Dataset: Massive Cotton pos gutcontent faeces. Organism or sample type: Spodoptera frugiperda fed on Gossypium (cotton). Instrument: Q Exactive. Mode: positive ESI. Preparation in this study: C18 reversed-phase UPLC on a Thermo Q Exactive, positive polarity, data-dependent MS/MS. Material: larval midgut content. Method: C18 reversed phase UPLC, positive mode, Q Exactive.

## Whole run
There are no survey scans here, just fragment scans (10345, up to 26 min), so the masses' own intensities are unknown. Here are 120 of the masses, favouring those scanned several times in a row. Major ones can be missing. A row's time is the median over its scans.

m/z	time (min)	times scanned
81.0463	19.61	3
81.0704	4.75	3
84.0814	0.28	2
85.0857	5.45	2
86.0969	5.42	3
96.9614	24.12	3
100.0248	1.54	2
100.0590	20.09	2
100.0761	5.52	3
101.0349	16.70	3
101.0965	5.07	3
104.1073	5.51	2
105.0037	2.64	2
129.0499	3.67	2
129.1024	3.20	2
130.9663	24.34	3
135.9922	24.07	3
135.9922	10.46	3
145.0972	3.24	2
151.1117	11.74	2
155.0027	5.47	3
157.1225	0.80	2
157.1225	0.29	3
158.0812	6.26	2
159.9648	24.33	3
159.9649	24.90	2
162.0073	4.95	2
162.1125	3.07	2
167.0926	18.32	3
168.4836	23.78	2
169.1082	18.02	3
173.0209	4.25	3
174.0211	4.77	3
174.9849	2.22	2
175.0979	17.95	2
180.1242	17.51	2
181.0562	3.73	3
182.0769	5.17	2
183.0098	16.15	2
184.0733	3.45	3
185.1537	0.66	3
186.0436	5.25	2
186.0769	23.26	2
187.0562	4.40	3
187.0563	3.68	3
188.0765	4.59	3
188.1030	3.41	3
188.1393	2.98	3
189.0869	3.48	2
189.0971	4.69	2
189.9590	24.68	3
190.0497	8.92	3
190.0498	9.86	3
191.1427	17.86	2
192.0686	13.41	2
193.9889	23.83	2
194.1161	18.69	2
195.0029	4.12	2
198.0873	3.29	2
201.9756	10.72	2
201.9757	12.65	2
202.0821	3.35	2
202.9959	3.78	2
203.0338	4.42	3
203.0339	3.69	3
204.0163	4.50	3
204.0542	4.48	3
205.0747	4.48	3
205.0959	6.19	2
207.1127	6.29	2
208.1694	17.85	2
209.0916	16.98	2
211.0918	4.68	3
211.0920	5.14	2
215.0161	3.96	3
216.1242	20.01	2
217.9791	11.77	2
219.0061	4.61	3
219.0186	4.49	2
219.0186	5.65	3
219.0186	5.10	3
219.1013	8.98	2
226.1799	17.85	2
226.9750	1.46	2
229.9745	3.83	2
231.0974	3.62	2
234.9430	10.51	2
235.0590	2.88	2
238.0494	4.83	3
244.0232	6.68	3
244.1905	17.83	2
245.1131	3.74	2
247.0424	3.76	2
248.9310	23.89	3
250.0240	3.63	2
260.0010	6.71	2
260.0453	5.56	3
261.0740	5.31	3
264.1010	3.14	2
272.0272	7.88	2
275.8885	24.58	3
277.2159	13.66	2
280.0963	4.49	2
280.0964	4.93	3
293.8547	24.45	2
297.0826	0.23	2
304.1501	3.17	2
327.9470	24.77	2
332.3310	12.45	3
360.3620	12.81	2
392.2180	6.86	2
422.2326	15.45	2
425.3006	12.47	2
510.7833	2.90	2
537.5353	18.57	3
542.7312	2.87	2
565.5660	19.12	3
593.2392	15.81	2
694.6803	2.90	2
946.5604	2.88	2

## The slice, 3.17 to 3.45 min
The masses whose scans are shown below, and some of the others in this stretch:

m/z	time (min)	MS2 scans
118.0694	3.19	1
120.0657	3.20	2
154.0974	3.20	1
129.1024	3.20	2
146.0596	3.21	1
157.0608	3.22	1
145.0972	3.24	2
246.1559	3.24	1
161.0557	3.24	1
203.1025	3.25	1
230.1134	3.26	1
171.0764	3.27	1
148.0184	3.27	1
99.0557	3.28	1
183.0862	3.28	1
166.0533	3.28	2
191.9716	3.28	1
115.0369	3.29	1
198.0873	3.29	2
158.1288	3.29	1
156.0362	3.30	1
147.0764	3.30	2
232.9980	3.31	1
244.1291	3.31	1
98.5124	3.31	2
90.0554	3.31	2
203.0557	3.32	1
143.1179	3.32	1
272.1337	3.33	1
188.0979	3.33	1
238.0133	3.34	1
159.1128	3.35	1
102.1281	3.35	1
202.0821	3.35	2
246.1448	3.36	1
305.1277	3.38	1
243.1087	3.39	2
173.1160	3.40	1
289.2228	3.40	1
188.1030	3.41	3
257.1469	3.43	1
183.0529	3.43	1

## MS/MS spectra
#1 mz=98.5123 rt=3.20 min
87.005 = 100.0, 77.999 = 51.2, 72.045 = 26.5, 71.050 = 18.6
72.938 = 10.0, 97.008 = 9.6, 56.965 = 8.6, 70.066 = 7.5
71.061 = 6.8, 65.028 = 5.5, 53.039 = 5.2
Unassigned.

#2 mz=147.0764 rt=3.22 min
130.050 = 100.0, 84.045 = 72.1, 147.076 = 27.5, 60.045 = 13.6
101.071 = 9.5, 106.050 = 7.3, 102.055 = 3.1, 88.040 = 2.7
[M+H]+ of C5H10N2O3; a weak lead is Glutamine, NC(=O)CCC(N)C(=O)O or something close to it. Class: Carboxylic acids and derivatives.
Peaks: 60.045 = C2H6NO+ loss of C3H5NO2; 84.045 = C4H6NO+ loss of CH5NO2; 101.071 = C4H9N2O+ loss of CH2O2; 106.050 = C3H8NO3+ loss of C2H3N; 130.050 = C5H8NO3+ loss of NH3; 147.076 = C5H11N2O3+ precursor
Ranked candidates for C5H10N2O3 [M+H]+: Glutamine, NC(=O)CCC(N)C(=O)O 0.40; none of these 0.60

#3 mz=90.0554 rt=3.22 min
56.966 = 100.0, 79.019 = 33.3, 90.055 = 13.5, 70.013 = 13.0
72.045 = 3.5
Tentative composition C3H8NO2+. Some main peaks are unassigned, so the spectrum may be mixed.

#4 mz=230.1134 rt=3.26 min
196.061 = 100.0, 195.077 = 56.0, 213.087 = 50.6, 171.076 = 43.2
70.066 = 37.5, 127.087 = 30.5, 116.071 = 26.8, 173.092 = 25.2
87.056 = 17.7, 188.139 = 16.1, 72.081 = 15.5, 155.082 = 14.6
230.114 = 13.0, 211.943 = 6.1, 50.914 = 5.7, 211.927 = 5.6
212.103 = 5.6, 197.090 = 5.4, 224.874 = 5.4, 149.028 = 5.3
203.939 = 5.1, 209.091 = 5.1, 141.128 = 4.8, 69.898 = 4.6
Ion C9H16N3O4+, likely [M+H]+ of C9H15N3O4; structure open.
Peaks: 70.066 = C4H8N+ loss of C5H8N2O4; 72.081 = C4H10N+ loss of C5H6N2O4; 87.056 = C3H7N2O+ loss of C6H9NO3; 116.071 = C5H10NO2+ loss of C4H6N2O2; 127.087 = C6H11N2O+ loss of C3H5NO3; 155.082 = C7H11N2O2+ loss of C2H5NO2; 171.076 = C7H11N2O3+ loss of C2H5NO; 173.092 = C7H13N2O3+ loss of C2H3NO; 195.077 = C9H11N2O3+ loss of H2O + NH3; 212.103 = C9H14N3O3+ loss of H2O; 213.087 = C9H13N2O4+ loss of NH3; 230.114 = C9H16N3O4+ precursor
Ranked candidates for C9H15N3O4 [M+H]+: asparagylproline, NC(=O)CC(N)C(=O)N1CCCC1C(=O)O 0.58; none of these 0.42

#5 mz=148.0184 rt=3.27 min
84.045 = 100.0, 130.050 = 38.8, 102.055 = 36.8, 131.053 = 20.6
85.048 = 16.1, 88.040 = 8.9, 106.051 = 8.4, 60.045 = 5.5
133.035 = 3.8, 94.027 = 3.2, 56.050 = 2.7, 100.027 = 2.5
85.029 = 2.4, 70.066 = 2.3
By mass alone: 88.040 C3H6NO2+, 84.045 C4H6NO+, 60.045 C2H6NO+. Possible markers: 84.045 (glutamate or glutamine fragment).

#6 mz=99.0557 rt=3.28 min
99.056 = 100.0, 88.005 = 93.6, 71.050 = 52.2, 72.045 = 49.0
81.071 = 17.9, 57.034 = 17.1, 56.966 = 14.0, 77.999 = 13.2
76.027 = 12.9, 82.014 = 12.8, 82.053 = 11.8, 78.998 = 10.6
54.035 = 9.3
The ion is C4H7N2O+. A better scan would help confirm this.

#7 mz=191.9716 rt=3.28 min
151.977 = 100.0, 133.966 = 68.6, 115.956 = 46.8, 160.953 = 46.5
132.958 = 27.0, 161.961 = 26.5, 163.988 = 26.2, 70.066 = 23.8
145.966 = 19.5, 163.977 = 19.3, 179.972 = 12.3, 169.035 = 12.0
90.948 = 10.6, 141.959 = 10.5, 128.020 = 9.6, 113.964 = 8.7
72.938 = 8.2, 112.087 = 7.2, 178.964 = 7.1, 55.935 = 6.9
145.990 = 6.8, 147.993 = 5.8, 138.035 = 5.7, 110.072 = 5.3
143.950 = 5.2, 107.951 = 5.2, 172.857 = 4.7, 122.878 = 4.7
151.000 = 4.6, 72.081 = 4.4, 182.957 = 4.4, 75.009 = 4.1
Reads as inorganic or metal-containing ion.

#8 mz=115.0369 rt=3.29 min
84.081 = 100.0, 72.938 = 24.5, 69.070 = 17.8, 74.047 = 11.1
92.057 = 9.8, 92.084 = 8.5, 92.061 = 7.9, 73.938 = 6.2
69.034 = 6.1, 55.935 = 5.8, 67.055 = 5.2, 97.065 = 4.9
No confident match or formula.

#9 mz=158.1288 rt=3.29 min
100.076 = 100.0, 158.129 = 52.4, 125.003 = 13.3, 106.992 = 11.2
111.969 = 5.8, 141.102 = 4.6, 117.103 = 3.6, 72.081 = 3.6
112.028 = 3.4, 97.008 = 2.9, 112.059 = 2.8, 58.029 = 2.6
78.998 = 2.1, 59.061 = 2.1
Ion C7H16N3O+, likely [M+H]+ of C7H15N3O; structure open.
Peaks: 100.076 = C5H10NO+ loss of C2H6N2; 141.102 = C7H13N2O+ loss of NH3; 158.129 = C7H16N3O+ precursor

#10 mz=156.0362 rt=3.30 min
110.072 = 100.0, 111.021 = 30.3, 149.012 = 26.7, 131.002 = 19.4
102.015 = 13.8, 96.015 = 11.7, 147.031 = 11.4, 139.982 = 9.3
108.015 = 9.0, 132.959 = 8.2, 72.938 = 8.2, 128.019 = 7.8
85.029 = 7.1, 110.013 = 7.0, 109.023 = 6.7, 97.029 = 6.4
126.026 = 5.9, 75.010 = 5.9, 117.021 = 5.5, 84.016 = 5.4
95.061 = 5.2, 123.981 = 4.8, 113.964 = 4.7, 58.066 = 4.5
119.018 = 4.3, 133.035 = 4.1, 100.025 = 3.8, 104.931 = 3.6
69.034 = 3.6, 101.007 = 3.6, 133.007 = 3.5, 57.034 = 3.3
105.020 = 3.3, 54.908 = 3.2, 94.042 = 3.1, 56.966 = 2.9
Mass differences fit C2H4O2 to 96.015. By mass alone: 95.061 C5H7N2+.

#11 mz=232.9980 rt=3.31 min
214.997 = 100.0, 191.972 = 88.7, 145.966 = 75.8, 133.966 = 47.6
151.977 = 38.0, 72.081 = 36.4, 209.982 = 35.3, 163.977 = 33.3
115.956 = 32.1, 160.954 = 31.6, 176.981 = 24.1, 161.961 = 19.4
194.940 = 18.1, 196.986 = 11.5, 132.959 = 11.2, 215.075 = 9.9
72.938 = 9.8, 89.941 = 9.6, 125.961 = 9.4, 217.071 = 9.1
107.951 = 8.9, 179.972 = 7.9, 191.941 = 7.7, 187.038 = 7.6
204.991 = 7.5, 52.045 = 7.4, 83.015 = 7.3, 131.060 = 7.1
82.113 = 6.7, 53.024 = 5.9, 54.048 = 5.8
Reads as inorganic or metal-containing ion.

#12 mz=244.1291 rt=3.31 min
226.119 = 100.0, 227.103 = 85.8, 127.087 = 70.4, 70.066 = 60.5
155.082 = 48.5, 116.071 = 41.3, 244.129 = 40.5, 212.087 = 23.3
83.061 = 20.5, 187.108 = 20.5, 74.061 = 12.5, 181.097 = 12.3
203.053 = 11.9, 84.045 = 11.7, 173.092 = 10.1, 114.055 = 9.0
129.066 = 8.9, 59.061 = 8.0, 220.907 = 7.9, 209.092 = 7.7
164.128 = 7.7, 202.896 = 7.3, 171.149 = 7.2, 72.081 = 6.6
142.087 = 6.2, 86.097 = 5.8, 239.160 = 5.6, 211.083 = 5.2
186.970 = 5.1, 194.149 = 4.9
Ion C10H18N3O4+, likely [M+H]+ of C10H17N3O4; structure open.
Peaks: 59.061 = C2H7N2+ loss of C8H11NO4; 70.066 = C4H8N+ loss of C6H10N2O4; 72.081 = C4H10N+ loss of C6H8N2O4; 74.061 = C3H8NO+ loss of C7H10N2O3; 83.061 = C4H7N2+ loss of C6H11NO4; 84.045 = C4H6NO+ loss of C6H12N2O3; 86.097 = C5H12N+ loss of C5H6N2O4; 114.055 = C5H8NO2+ loss of C5H10N2O2; 116.071 = C5H10NO2+ loss of C5H8N2O2; 127.087 = C6H11N2O+ loss of C4H7NO3; 129.066 = C5H9N2O2+ loss of C5H9NO2; 142.087 = C7H12NO2+ loss of C3H6N2O2; 155.082 = C7H11N2O2+ loss of C3H7NO2; 173.092 = C7H13N2O3+ loss of C3H5NO; 181.097 = C9H13N2O2+ loss of CH5NO2; 187.108 = C8H15N2O3+ loss of C2H3NO; 209.092 = C10H13N2O3+ loss of H2O + NH3; 226.119 = C10H16N3O3+ loss of H2O; 227.103 = C10H15N2O4+ loss of NH3; 244.129 = C10H18N3O4+ precursor
Ranked candidates for C10H17N3O4 [M+H]+: glutaminylproline, NC(=O)CCC(N)C(=O)N1CCCC1C(=O)O 0.43; none of these 0.57

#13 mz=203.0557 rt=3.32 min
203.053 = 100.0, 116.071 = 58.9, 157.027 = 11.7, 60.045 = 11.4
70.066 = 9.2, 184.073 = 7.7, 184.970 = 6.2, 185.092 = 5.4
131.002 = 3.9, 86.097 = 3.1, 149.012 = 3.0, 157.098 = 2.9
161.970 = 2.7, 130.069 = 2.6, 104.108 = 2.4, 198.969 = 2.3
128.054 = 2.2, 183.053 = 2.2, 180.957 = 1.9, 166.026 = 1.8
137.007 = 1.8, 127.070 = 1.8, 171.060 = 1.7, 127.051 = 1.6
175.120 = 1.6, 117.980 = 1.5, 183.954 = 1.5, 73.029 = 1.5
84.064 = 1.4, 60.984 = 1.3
By mass alone: 60.045 C2H6NO+.

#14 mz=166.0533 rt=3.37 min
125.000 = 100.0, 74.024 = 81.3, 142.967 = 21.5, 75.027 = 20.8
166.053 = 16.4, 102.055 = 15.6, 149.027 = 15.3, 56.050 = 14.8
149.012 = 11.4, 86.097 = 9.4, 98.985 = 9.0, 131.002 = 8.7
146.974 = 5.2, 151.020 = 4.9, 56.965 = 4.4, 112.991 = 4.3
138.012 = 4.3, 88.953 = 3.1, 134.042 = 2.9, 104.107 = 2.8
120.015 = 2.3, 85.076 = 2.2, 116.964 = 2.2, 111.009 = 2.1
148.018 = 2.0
The ion is C5H12NO3S+.

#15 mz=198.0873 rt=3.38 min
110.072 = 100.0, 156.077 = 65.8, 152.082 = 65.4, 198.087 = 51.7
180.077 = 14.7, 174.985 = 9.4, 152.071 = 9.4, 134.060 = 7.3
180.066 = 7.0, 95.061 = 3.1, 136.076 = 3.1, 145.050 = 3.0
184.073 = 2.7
Level 2: N-Acetylhistidine | C8H11N3O3 | [M+H]+ | CC(=O)NC(Cc1c[nH]cn1)C(=O)O. (Carboxylic acids and derivatives).
Peaks: 95.061 = C5H7N2+ loss of C3H5NO3; 110.072 = C5H8N3+ histidine immonium; 152.082 = C7H10N3O+ loss of CH2O2; 156.077 = C6H10N3O2+ loss of C2H2O; 180.077 = C8H10N3O2+ loss of H2O; 198.087 = C8H12N3O3+ precursor

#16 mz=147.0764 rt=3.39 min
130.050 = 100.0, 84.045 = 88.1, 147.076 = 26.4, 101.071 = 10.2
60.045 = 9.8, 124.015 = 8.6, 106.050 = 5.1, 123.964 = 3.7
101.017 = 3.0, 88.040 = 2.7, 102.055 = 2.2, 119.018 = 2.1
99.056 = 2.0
Putatively Glutamine (C5H10N2O3, [M+H]+): O=C(O)C(N)CCC(N)=O. Compound class: Organic acids and derivatives / Carboxylic acids and derivatives.
Peaks: 84.045 = C4H6NO+ loss of CH5NO2; 101.071 = C4H9N2O+ loss of CH2O2; 102.055 = C4H8NO2+ loss of CH3NO; 130.050 = C5H8NO3+ loss of NH3; 147.076 = C5H11N2O3+ precursor

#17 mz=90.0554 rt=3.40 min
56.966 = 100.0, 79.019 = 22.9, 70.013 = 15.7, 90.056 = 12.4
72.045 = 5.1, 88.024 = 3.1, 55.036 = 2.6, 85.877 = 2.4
Tentative composition C3H8NO2+. Some main peaks are unassigned, so the spectrum may be mixed.

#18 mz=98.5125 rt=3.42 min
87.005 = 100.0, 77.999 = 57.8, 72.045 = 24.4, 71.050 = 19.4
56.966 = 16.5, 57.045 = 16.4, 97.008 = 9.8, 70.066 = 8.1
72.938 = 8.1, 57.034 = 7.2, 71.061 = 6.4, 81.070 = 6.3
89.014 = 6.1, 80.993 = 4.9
Not annotated.

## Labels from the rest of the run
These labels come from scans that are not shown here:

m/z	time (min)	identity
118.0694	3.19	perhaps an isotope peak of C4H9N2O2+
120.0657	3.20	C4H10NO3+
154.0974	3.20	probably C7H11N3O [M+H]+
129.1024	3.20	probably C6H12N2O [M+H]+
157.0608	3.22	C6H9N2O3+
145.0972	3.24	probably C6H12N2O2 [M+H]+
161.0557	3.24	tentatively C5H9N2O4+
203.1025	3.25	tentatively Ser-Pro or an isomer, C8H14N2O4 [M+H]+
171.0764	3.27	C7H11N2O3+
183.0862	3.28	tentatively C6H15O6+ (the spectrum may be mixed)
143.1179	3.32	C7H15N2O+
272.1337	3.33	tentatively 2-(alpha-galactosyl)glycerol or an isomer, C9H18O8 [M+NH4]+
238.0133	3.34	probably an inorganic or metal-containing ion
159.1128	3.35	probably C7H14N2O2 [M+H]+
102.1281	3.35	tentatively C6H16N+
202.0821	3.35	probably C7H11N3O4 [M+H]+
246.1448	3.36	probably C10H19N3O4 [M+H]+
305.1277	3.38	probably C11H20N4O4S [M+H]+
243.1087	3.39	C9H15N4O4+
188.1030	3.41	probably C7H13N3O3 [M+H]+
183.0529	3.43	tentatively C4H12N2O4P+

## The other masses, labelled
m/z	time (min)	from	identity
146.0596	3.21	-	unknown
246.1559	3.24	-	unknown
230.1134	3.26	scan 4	probably C9H15N3O4 [M+H]+
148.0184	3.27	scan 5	unknown
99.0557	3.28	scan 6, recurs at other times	probably C4H7N2O+ (perhaps background, or a peak's tail)
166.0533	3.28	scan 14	probably C5H12NO3S+
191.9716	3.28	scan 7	probably an inorganic or metal-containing ion
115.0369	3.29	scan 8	unknown
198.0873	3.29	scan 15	putatively N-Acetylhistidine, C8H11N3O3 [M+H]+
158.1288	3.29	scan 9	probably C7H15N3O [M+H]+
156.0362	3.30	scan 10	unknown
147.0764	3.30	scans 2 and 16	putatively Glutamine, C5H10N2O3 [M+H]+
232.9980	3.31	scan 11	probably an inorganic or metal-containing ion
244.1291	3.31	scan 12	probably C10H17N3O4 [M+H]+
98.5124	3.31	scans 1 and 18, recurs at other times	unknown (perhaps background, or a peak's tail)
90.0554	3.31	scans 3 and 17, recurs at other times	tentatively C3H8NO2+ (the spectrum may be mixed) (perhaps background, or a peak's tail)
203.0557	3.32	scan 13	unknown
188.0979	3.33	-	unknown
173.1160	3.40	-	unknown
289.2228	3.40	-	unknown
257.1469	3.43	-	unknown